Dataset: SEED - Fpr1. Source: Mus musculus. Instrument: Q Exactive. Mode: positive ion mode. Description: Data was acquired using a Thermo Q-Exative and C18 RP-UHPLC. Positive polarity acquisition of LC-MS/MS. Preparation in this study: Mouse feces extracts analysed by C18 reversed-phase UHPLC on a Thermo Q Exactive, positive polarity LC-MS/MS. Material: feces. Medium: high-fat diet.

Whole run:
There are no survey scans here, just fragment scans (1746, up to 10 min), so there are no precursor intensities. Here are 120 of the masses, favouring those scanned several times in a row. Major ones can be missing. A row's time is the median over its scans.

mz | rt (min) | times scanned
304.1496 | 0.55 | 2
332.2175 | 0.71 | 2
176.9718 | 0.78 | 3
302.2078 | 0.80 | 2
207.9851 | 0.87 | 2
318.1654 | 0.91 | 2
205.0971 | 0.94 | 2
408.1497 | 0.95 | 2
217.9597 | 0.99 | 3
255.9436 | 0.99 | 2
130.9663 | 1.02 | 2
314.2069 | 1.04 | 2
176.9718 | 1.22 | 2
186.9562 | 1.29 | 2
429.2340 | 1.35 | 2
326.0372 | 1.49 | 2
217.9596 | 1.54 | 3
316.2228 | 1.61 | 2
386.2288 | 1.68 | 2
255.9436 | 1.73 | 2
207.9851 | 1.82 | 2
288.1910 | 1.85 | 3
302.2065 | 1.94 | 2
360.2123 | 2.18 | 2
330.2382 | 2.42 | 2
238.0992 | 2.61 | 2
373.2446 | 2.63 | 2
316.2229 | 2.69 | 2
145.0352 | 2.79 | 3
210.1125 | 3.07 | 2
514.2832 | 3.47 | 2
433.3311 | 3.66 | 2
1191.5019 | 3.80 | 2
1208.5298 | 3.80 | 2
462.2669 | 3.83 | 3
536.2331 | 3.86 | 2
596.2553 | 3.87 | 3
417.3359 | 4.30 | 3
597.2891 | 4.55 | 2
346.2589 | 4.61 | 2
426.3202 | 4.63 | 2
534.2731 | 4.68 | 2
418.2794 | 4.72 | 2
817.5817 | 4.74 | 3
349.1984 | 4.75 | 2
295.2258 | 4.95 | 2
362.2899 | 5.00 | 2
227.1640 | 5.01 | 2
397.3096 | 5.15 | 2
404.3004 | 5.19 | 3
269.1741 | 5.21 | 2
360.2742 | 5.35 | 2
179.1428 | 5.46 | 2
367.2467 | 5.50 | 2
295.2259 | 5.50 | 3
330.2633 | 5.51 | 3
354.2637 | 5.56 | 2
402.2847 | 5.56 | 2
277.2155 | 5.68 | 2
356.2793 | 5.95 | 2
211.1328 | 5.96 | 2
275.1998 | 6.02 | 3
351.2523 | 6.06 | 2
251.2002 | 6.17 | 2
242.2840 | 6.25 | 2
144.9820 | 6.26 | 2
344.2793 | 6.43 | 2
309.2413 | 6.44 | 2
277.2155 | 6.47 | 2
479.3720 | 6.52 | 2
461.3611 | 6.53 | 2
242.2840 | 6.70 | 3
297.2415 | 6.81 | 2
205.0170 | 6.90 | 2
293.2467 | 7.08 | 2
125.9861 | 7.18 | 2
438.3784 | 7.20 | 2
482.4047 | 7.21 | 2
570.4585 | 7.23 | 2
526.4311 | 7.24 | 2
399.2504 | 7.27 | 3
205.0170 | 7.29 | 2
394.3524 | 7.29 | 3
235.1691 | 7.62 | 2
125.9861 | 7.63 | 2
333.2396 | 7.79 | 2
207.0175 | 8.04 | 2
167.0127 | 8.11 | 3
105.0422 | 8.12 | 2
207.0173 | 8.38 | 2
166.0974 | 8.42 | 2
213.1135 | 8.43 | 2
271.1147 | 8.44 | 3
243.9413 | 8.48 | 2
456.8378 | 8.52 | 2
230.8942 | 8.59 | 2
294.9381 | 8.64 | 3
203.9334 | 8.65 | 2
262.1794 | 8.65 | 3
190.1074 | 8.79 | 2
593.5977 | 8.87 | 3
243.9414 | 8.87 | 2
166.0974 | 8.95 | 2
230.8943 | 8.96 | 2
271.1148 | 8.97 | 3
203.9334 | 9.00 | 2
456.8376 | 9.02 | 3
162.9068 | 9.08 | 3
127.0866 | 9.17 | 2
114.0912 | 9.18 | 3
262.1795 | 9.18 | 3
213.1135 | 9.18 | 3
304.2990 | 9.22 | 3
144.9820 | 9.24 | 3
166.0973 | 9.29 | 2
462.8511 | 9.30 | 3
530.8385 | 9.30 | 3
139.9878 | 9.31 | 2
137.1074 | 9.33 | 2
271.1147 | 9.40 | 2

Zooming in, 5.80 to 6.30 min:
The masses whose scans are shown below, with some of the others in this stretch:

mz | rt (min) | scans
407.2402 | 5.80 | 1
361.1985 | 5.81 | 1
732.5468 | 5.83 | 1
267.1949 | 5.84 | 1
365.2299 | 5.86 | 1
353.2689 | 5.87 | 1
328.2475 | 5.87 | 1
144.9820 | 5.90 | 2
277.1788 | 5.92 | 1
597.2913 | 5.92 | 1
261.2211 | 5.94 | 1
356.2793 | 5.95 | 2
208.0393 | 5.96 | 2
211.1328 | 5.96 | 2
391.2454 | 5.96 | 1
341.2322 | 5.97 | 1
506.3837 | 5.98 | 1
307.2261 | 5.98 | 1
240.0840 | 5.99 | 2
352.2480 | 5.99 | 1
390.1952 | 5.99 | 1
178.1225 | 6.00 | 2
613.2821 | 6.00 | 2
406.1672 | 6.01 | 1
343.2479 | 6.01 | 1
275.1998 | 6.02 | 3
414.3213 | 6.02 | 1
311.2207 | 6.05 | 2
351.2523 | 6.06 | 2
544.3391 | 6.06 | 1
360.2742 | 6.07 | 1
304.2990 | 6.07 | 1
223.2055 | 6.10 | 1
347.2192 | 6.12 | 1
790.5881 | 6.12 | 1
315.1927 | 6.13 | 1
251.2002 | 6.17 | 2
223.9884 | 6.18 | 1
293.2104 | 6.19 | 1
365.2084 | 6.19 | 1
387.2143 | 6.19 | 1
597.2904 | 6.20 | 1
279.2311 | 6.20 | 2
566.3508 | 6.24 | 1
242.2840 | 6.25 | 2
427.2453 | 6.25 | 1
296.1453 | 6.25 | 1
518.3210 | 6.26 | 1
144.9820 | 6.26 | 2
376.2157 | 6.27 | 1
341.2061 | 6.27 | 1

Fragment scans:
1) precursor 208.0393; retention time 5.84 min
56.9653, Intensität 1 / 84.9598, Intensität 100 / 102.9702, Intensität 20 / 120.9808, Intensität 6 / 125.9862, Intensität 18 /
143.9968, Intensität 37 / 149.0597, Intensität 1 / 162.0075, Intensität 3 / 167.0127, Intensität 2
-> Likely calcium adduct ion: CaC7H10N3O2+. Confidence 0.80.

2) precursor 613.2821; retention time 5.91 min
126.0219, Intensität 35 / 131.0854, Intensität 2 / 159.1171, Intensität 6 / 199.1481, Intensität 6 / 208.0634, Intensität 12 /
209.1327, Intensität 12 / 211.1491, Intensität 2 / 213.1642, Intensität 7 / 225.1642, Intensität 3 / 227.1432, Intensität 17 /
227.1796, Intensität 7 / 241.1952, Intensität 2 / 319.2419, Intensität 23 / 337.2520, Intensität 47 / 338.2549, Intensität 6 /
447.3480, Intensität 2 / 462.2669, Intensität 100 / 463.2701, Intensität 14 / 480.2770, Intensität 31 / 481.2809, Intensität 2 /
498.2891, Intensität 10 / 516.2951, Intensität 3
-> The ion is C26H49N2O10S2+. Confidence 0.99. Likely class: Steroids and steroid derivatives.
Assigned peaks: 227.1796 C17H23+; 227.1432 C16H19O+; 213.1642 C16H21+; 208.0634 C7H14NO4S+; 199.1481 C15H19+; 159.1171 C12H15+; 126.0219 C2H8NO3S+

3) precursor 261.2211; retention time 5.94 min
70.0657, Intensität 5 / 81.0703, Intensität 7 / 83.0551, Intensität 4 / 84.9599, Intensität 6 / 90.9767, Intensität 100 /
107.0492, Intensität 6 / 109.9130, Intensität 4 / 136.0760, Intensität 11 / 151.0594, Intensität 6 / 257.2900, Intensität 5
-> Ion formula probably C18H29O+. This ion alone may not settle the call. Much of the strong signal is not assigned to this ion.

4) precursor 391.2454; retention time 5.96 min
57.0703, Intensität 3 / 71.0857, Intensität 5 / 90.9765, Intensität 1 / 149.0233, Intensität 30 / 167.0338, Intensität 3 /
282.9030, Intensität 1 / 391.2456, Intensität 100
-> Ion formula probably C21H36NaO5+. This ion alone may not settle the call. Confidence 0.77.
Assigned peaks: 391.2456 precursor; 167.0338 C8H7O4+; 149.0233 C8H5O3+; 71.0857 C5H11+; 57.0703 C4H9+

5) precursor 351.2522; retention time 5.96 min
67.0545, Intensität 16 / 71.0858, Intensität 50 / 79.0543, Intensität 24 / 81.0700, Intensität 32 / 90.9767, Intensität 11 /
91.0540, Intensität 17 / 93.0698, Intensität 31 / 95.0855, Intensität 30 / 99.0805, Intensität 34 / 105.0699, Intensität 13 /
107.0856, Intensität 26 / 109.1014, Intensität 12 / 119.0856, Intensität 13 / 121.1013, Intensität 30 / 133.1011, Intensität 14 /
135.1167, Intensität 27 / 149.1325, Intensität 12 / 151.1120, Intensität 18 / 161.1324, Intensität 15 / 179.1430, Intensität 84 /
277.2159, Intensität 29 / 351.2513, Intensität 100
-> The ion is C21H35O4+. Confidence 1.00.
Assigned peaks: 351.2513 precursor; 277.2159 C18H29O2+ loss of C3H6O2; 179.1430 C12H19O+; 161.1324 C12H17+; 151.1120 C10H15O+; 149.1325 C11H17+; 135.1167 C10H15+; 133.1011 C10H13+; 121.1013 C9H13+; 119.0856 C9H11+; 109.1014 C8H13+; 107.0856 C8H11+; 105.0699 C8H9+; 99.0805 C6H11O+; 95.0855 C7H11+; 93.0698 C7H9+; 91.0540 C7H7+; 81.0700 C6H9+; 79.0543 C6H7+; 71.0858 C5H11+; 67.0545 C5H7+

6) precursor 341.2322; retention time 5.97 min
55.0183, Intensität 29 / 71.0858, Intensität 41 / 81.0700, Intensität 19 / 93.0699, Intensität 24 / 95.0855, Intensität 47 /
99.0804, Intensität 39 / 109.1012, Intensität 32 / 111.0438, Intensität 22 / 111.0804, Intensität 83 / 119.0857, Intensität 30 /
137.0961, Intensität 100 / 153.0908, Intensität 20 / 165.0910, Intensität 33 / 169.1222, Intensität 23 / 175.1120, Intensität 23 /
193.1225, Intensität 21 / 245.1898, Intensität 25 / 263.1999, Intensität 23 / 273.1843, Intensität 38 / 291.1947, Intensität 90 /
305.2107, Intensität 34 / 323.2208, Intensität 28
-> The ion is C19H33O5+. Confidence 0.99.
Assigned peaks: 323.2208 C19H31O4+ loss of H2O; 305.2107 C19H29O3+ loss of 2 H2O; 291.1947 C18H27O3+; 273.1843 C18H25O2+; 263.1999 C17H27O2+ loss of C2H6O3; 245.1898 C17H25O+; 193.1225 C12H17O2+; 175.1120 C12H15O+; 169.1222 C10H17O2+; 165.0910 C10H13O2+; 153.0908 C9H13O2+; 137.0961 C9H13O+; 119.0857 C9H11+; 111.0804 C7H11O+; 111.0438 C6H7O2+; 109.1012 C8H13+; 99.0804 C6H11O+; 95.0855 C7H11+; 93.0699 C7H9+; 81.0700 C6H9+; 71.0858 C5H11+; 55.0183 C3H3O+

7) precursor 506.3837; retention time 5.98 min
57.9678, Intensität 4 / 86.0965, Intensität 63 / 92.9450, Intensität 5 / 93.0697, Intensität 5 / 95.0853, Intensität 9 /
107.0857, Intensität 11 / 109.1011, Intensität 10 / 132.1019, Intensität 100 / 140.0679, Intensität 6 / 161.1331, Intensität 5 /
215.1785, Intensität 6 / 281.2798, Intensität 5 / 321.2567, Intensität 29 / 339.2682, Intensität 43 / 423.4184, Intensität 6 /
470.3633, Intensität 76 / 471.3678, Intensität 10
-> Likely formula C30H51NO5 ([M+H]+, ion C30H52NO5+). Confidence 0.96. Likely class: Steroids and steroid derivatives.
Ranked candidates for C30H51NO5 [M+H]+: leucinodeoxycholic acid, CC(C)CC(NC(=O)CCC(C)C1CCC2C3CCC4CC(O)CCC4(C)C3CC(O)C12C)C(=O)O, p=0.49; Ile-DCA, CCC(C)C(NC(=O)CCC(C)C1CCC2C3CCC4CC(O)CCC4(C)C3CC(O)C12C)C(=O)O, p=0.11; Leucine conjugated chenodeoxycholic acid, CC(C)CC(NC(=O)CCC(C)C1CCC2C3C(O)CC4CC(O)CCC4(C)C3CCC12C)C(=O)O, p=0.03; other, p=0.37
Assigned peaks: 470.3633 C30H48NO3+ loss of 2 H2O; 215.1785 C16H23+; 161.1331 C12H17+; 132.1019 C6H14NO2+; 109.1011 C8H13+; 107.0857 C8H11+; 95.0853 C7H11+; 93.0697 C7H9+; 86.0965 C5H12N+

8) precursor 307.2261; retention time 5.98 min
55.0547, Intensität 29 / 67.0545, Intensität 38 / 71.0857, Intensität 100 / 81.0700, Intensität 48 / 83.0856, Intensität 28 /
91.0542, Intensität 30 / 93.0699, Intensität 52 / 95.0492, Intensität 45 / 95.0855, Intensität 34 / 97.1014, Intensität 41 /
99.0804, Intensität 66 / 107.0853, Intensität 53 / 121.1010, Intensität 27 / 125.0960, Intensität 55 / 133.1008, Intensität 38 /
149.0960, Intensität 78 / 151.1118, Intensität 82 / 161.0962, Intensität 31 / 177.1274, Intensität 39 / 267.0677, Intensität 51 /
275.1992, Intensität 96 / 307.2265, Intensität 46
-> The ion is C19H31O3+. Confidence 1.00.
Assigned peaks: 307.2265 precursor; 177.1274 C12H17O+; 161.0962 C11H13O+; 151.1118 C10H15O+; 149.0960 C10H13O+; 133.1008 C10H13+; 125.0960 C8H13O+; 121.1010 C9H13+; 107.0853 C8H11+; 99.0804 C6H11O+; 97.1014 C7H13+; 95.0855 C7H11+; 95.0492 C6H7O+; 93.0699 C7H9+; 91.0542 C7H7+; 83.0856 C6H11+; 81.0700 C6H9+; 71.0857 C5H11+; 67.0545 C5H7+; 55.0547 C4H7+

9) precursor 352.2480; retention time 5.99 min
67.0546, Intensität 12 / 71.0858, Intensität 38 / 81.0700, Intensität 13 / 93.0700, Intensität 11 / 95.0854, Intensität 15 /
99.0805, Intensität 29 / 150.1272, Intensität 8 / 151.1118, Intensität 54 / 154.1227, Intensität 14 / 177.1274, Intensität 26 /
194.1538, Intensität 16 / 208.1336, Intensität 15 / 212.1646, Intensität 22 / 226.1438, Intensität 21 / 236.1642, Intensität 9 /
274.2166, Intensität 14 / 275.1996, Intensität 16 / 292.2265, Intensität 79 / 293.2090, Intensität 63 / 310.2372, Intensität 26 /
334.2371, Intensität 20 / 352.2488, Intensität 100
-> The ion is C20H34NO4+. Confidence 0.99.
Assigned peaks: 352.2488 precursor; 334.2371 C20H32NO3+ loss of H2O; 310.2372 C18H32NO3+ loss of C2H2O; 292.2265 C18H30NO2+ loss of C2H4O2; 275.1996 C18H27O2+ loss of C2H7NO2; 274.2166 C18H28NO+ loss of C2H6O3; 236.1642 C14H22NO2+; 226.1438 C12H20NO3+; 212.1646 C12H22NO2+; 208.1336 C12H18NO2+; 194.1538 C12H20NO+; 177.1274 C12H17O+; 154.1227 C9H16NO+; 151.1118 C10H15O+; 150.1272 C10H16N+; 99.0805 C6H11O+; 95.0854 C7H11+; 93.0700 C7H9+; 81.0700 C6H9+; 71.0858 C5H11+; 67.0546 C5H7+

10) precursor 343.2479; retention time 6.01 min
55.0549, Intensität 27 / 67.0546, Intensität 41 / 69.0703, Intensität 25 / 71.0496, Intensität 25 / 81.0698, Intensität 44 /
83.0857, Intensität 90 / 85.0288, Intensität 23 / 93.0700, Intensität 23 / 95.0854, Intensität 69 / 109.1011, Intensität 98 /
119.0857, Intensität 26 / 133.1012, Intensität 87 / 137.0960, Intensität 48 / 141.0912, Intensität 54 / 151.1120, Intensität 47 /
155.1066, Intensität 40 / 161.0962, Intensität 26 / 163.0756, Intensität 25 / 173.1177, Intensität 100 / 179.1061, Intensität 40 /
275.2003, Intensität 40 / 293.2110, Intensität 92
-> The ion is C19H35O5+. This ion alone may not settle the call. Confidence 0.98.
Assigned peaks: 293.2110 C18H29O3+; 275.2003 C18H27O2+; 179.1061 C11H15O2+; 173.1177 C9H17O3+; 163.0756 C10H11O2+; 161.0962 C11H13O+; 155.1066 C9H15O2+; 151.1120 C10H15O+; 141.0912 C8H13O2+; 137.0960 C9H13O+; 133.1012 C10H13+; 119.0857 C9H11+; 109.1011 C8H13+; 95.0854 C7H11+; 93.0700 C7H9+; 85.0288 C4H5O2+; 83.0857 C6H11+; 81.0698 C6H9+; 71.0496 C4H7O+; 69.0703 C5H9+; 67.0546 C5H7+; 55.0549 C4H7+

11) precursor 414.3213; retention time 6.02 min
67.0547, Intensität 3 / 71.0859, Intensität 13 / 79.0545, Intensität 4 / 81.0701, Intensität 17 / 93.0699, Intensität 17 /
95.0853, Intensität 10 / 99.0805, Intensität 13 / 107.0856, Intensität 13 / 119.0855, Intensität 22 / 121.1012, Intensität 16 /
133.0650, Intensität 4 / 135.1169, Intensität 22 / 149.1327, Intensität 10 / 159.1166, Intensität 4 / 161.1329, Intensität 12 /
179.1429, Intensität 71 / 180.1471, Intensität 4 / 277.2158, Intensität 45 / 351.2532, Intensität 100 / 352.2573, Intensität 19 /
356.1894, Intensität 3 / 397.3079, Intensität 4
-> Likely formula C23H40O5 ([M+NH4]+, ion C23H44NO5+). Confidence 0.84.
Assigned peaks: 351.2532 C21H35O4+; 179.1429 C12H19O+; 161.1329 C12H17+; 159.1166 C12H15+; 149.1327 C11H17+; 135.1169 C10H15+; 133.0650 C9H9O+; 121.1012 C9H13+; 119.0855 C9H11+; 107.0856 C8H11+; 99.0805 C6H11O+; 95.0853 C7H11+; 93.0699 C7H9+; 81.0701 C6H9+; 71.0859 C5H11+

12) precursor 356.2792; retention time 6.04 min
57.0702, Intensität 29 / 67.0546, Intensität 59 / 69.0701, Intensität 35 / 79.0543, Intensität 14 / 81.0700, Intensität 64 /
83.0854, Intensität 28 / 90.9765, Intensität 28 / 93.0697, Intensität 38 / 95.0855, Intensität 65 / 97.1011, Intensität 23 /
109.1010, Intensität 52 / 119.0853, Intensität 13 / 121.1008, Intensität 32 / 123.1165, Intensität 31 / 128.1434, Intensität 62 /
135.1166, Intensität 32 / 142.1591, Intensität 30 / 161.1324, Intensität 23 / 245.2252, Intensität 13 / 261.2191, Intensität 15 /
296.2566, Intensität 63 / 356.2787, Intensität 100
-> Likely formula C20H37NO4 ([M+H]+, ion C20H38NO4+). Confidence 0.72.
Assigned peaks: 356.2787 precursor; 161.1324 C12H17+; 142.1591 C9H20N+; 135.1166 C10H15+; 128.1434 C8H18N+; 123.1165 C9H15+; 121.1008 C9H13+; 119.0853 C9H11+; 109.1010 C8H13+; 97.1011 C7H13+; 95.0855 C7H11+; 93.0697 C7H9+; 83.0854 C6H11+; 81.0700 C6H9+; 79.0543 C6H7+; 69.0701 C5H9+; 67.0546 C5H7+; 57.0702 C4H9+

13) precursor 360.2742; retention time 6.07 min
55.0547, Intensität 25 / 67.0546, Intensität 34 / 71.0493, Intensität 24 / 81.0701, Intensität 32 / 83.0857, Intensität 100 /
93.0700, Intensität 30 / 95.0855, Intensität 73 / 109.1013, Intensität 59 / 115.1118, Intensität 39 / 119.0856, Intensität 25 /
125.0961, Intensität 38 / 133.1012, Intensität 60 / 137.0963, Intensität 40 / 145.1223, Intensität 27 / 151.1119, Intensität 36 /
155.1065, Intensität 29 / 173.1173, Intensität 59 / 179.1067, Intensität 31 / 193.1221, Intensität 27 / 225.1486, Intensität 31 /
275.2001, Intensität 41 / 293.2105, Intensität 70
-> Likely formula C19H34O5 ([M+NH4]+, ion C19H38NO5+). Confidence 0.94.
Assigned peaks: 293.2105 C18H29O3+; 275.2001 C18H27O2+; 193.1221 C12H17O2+; 179.1067 C11H15O2+; 173.1173 C9H17O3+; 155.1065 C9H15O2+; 151.1119 C10H15O+; 145.1223 C8H17O2+; 137.0963 C9H13O+; 133.1012 C10H13+; 125.0961 C8H13O+; 119.0856 C9H11+; 115.1118 C7H15O+; 109.1013 C8H13+; 95.0855 C7H11+; 93.0700 C7H9+; 83.0857 C6H11+; 81.0701 C6H9+; 71.0493 C4H7O+; 67.0546 C5H7+; 55.0547 C4H7+

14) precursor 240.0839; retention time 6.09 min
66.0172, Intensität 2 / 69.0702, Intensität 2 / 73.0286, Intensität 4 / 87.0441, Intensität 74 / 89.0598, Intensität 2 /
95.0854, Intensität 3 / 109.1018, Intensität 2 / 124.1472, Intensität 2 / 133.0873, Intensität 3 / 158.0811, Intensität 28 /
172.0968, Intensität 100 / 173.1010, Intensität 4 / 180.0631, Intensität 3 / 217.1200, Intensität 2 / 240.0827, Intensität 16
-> Ion formula probably C9H15NNaO5+. This ion alone may not settle the call. Confidence 0.86.
Assigned peaks: 240.0827 precursor; 172.0968 C8H14NO3+ loss of CHNaO2; 158.0811 C7H12NO3+ loss of C2H3NaO2; 87.0441 C4H7O2+

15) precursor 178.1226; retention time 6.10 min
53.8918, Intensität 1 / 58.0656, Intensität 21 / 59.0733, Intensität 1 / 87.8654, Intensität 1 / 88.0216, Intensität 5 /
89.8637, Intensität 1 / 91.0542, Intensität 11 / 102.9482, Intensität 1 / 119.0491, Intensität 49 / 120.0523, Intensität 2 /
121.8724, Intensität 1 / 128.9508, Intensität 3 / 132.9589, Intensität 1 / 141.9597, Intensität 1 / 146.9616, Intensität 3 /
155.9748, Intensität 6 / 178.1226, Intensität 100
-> Likely formula C11H16NO ([M]+, ion C11H16NO+). This scan alone may not settle the call. Confidence 0.82.
Ranked candidates for C11H16NO [M]+: (2-formylphenyl)methyl-trimethylazanium, C[N+](C)(C)Cc1ccccc1C=O, p=0.31; trimethyl(phenacyl)azanium, C[N+](C)(C)CC(=O)c1ccccc1, p=0.12; (3-formylphenyl)methyl-trimethylazanium, C[N+](C)(C)Cc1cccc(C=O)c1, p=0.11; (4-formylphenyl)methyl-trimethylazanium, C[N+](C)(C)Cc1ccc(C=O)cc1, p=0.09; other, p=0.37
Assigned peaks: 178.1226 precursor; 119.0491 C8H7O+ loss of C3H9N; 91.0542 C7H7+ loss of C4H9NO; 58.0656 C3H8N+

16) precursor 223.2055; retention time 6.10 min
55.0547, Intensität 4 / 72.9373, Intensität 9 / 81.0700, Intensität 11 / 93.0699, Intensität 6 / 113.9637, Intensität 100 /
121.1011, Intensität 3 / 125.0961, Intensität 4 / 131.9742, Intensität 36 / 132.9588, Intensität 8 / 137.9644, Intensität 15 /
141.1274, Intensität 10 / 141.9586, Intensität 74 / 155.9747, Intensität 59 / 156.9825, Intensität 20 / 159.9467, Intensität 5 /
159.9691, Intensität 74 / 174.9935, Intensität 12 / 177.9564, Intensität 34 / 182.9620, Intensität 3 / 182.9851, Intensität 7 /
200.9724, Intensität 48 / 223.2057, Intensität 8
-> Likely formula C15H26O ([M+H]+, ion C15H27O+). Much of the strong signal is not assigned to this ion.

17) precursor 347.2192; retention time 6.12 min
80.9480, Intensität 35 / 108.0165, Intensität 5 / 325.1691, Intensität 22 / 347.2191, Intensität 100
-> Ion formula probably C19H32NaO4+. This ion alone may not settle the call.

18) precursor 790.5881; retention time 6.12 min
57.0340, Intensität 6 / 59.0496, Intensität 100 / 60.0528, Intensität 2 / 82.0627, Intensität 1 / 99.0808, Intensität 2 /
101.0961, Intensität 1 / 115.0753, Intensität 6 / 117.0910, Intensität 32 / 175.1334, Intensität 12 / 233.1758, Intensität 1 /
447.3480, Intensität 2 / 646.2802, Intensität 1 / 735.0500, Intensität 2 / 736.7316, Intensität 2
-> [M+NH4]+ of C39H80O14, probably CC(O)COC(C)COC(C)COC(C)COC(C)COC(C)COC(C)COC(C)COC(C)COC(C)COC(C)COC(C)COC(C)CO. Confidence 0.77. Likely class: Organooxygen compounds.
Ranked candidates for C39H80O14 [M+NH4]+: CC(O)COC(C)COC(C)COC(C)COC(C)COC(C)COC(C)COC(C)COC(C)COC(C)COC(C)COC(C)COC(C)CO, p=0.77; other, p=0.23
Assigned peaks: 175.1334 C9H19O3+; 117.0910 C6H13O2+; 115.0753 C6H11O2+; 59.0496 C3H7O+; 57.0340 C3H5O+

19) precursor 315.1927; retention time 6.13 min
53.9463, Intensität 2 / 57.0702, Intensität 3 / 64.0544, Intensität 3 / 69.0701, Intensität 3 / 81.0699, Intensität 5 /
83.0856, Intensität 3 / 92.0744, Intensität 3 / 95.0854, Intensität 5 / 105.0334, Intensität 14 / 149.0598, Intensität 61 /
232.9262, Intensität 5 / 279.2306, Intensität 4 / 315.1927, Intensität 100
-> Likely formula C18H28O3 ([M+Na]+, ion C18H28NaO3+). This scan alone may not settle the call. Confidence 0.72.
Assigned peaks: 315.1927 precursor; 149.0598 C9H9O2+; 105.0334 C7H5O+; 95.0854 C7H11+; 83.0856 C6H11+; 81.0699 C6H9+; 69.0701 C5H9+; 57.0702 C4H9+

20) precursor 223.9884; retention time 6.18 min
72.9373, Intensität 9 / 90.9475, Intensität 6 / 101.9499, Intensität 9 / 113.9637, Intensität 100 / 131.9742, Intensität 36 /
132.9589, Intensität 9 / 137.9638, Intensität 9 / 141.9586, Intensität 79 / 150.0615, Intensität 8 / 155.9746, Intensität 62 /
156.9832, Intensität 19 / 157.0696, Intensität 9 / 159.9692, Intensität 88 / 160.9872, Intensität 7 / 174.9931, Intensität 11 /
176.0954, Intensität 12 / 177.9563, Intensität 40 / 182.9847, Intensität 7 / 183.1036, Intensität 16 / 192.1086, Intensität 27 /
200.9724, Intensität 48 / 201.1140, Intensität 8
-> Reads as inorganic or metal-containing ion. Confidence 0.80.

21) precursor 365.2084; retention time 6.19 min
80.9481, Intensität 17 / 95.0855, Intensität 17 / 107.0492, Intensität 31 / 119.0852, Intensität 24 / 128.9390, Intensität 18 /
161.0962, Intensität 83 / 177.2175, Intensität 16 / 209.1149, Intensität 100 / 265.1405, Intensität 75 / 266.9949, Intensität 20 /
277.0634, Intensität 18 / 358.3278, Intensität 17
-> Ion formula probably C19H34KO4+. This ion alone may not settle the call.

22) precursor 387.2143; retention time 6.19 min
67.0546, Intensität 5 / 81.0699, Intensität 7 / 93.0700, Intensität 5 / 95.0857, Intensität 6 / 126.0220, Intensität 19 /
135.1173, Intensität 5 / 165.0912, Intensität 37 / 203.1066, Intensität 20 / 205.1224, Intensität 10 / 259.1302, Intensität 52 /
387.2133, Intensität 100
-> Ion formula probably C21H32NaO5+. Confidence 0.70.
Assigned peaks: 387.2133 precursor; 259.1302 C14H20NaO3+; 205.1224 C13H17O2+; 203.1066 C13H15O2+; 165.0912 C10H13O2+; 135.1173 C10H15+; 95.0857 C7H11+; 93.0700 C7H9+; 81.0699 C6H9+; 67.0546 C5H7+

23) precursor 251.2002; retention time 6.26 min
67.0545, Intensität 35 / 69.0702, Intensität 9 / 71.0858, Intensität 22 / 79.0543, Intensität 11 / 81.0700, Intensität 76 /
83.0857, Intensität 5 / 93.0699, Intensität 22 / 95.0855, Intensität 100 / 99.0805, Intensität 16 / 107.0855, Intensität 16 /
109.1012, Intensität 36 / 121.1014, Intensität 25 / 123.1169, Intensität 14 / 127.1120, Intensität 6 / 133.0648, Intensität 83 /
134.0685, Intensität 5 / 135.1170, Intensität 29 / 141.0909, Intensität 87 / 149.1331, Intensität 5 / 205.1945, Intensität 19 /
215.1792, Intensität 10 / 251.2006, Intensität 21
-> The ion is C16H27O2+. Confidence 1.00.
Assigned peaks: 251.2006 precursor; 215.1792 C16H23+ loss of 2 H2O; 205.1945 C15H25+ loss of CH2O2; 149.1331 C11H17+; 141.0909 C8H13O2+; 135.1170 C10H15+; 133.0648 C9H9O+; 127.1120 C8H15O+; 123.1169 C9H15+; 121.1014 C9H13+; 109.1012 C8H13+; 107.0855 C8H11+; 99.0805 C6H11O+; 95.0855 C7H11+; 93.0699 C7H9+; 83.0857 C6H11+; 81.0700 C6H9+; 79.0543 C6H7+; 71.0858 C5H11+; 69.0702 C5H9+; 67.0545 C5H7+

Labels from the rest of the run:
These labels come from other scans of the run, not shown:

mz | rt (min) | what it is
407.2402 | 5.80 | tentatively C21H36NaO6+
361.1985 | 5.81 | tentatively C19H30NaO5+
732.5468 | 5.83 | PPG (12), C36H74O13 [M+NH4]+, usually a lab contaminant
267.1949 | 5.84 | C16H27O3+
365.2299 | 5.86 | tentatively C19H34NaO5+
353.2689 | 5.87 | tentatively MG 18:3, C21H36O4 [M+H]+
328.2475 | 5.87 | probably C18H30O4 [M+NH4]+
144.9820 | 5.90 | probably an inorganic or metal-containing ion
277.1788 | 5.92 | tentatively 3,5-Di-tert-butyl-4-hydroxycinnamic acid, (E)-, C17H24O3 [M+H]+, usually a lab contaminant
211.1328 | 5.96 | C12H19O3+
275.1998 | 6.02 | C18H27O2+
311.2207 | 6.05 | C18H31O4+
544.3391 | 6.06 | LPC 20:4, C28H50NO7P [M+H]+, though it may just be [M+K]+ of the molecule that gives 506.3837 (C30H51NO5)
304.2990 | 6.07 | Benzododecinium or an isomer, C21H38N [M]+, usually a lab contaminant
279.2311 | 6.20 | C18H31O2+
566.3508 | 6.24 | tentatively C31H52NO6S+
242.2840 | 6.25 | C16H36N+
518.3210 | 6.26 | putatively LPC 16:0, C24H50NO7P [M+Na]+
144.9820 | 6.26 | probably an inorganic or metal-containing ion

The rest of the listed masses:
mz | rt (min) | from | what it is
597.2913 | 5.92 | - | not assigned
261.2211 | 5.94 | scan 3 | tentatively C18H29O+ (the spectrum may be mixed)
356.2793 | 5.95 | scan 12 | probably C20H37NO4 [M+H]+
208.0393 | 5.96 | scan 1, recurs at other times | probably a calcium adduct ion (perhaps background, or a peak's tail)
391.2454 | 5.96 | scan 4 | tentatively C21H36NaO5+
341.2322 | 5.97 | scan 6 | C19H33O5+
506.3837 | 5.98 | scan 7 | probably C30H51NO5 [M+H]+
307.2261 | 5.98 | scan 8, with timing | probably [M+H-2H2O]+ of the molecule that gives 360.2742 (C19H34O5)
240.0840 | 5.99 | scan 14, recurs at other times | tentatively C9H15NNaO5+ (perhaps background, or a peak's tail)
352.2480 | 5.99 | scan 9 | C20H34NO4+
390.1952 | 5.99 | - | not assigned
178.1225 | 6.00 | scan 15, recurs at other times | probably C11H16NO [M]+ (perhaps background, or a peak's tail)
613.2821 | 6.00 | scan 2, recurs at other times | C26H49N2O10S2+ (perhaps background, or a peak's tail)
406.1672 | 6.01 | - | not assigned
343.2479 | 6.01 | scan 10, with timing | probably [M+H]+ of the molecule that gives 360.2742 (C19H34O5)
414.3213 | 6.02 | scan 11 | probably C23H40O5 [M+NH4]+
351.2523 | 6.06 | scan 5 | C21H35O4+
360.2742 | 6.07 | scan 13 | probably C19H34O5 [M+NH4]+
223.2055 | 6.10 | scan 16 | probably C15H26O [M+H]+ (the spectrum may be mixed)
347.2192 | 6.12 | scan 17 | tentatively C19H32NaO4+
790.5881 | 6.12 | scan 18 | likely CC(O)COC(C)COC(C)COC(C)COC(C)COC(C)COC(C)COC(C)COC(C)COC(C)COC(C)COC(C)COC(C)CO, C39H80O14 [M+NH4]+, usually a lab contaminant
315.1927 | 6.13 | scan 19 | probably C18H28O3 [M+Na]+
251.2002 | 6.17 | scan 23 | C16H27O2+
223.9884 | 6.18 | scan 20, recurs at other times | probably an inorganic or metal-containing ion (perhaps background, or a peak's tail)
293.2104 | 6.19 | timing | probably [M+H]+ of the molecule that gives 315.1927 (C18H28O3)
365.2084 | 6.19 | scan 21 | tentatively C19H34KO4+
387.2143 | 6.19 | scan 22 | tentatively C21H32NaO5+
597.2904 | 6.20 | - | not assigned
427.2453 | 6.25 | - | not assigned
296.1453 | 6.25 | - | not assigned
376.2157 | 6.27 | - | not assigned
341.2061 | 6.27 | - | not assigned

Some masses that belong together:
- At 6.07 min, 3 masses probably come from one molecule, C19H34O5: 360.2742 [M+NH4]+, 343.2479 [M+H]+ and 307.2261 [M+H-2H2O]+.
- At 6.13 min, 2 masses probably come from one molecule, C18H28O3: 315.1927 [M+Na]+ and 293.2104 [M+H]+.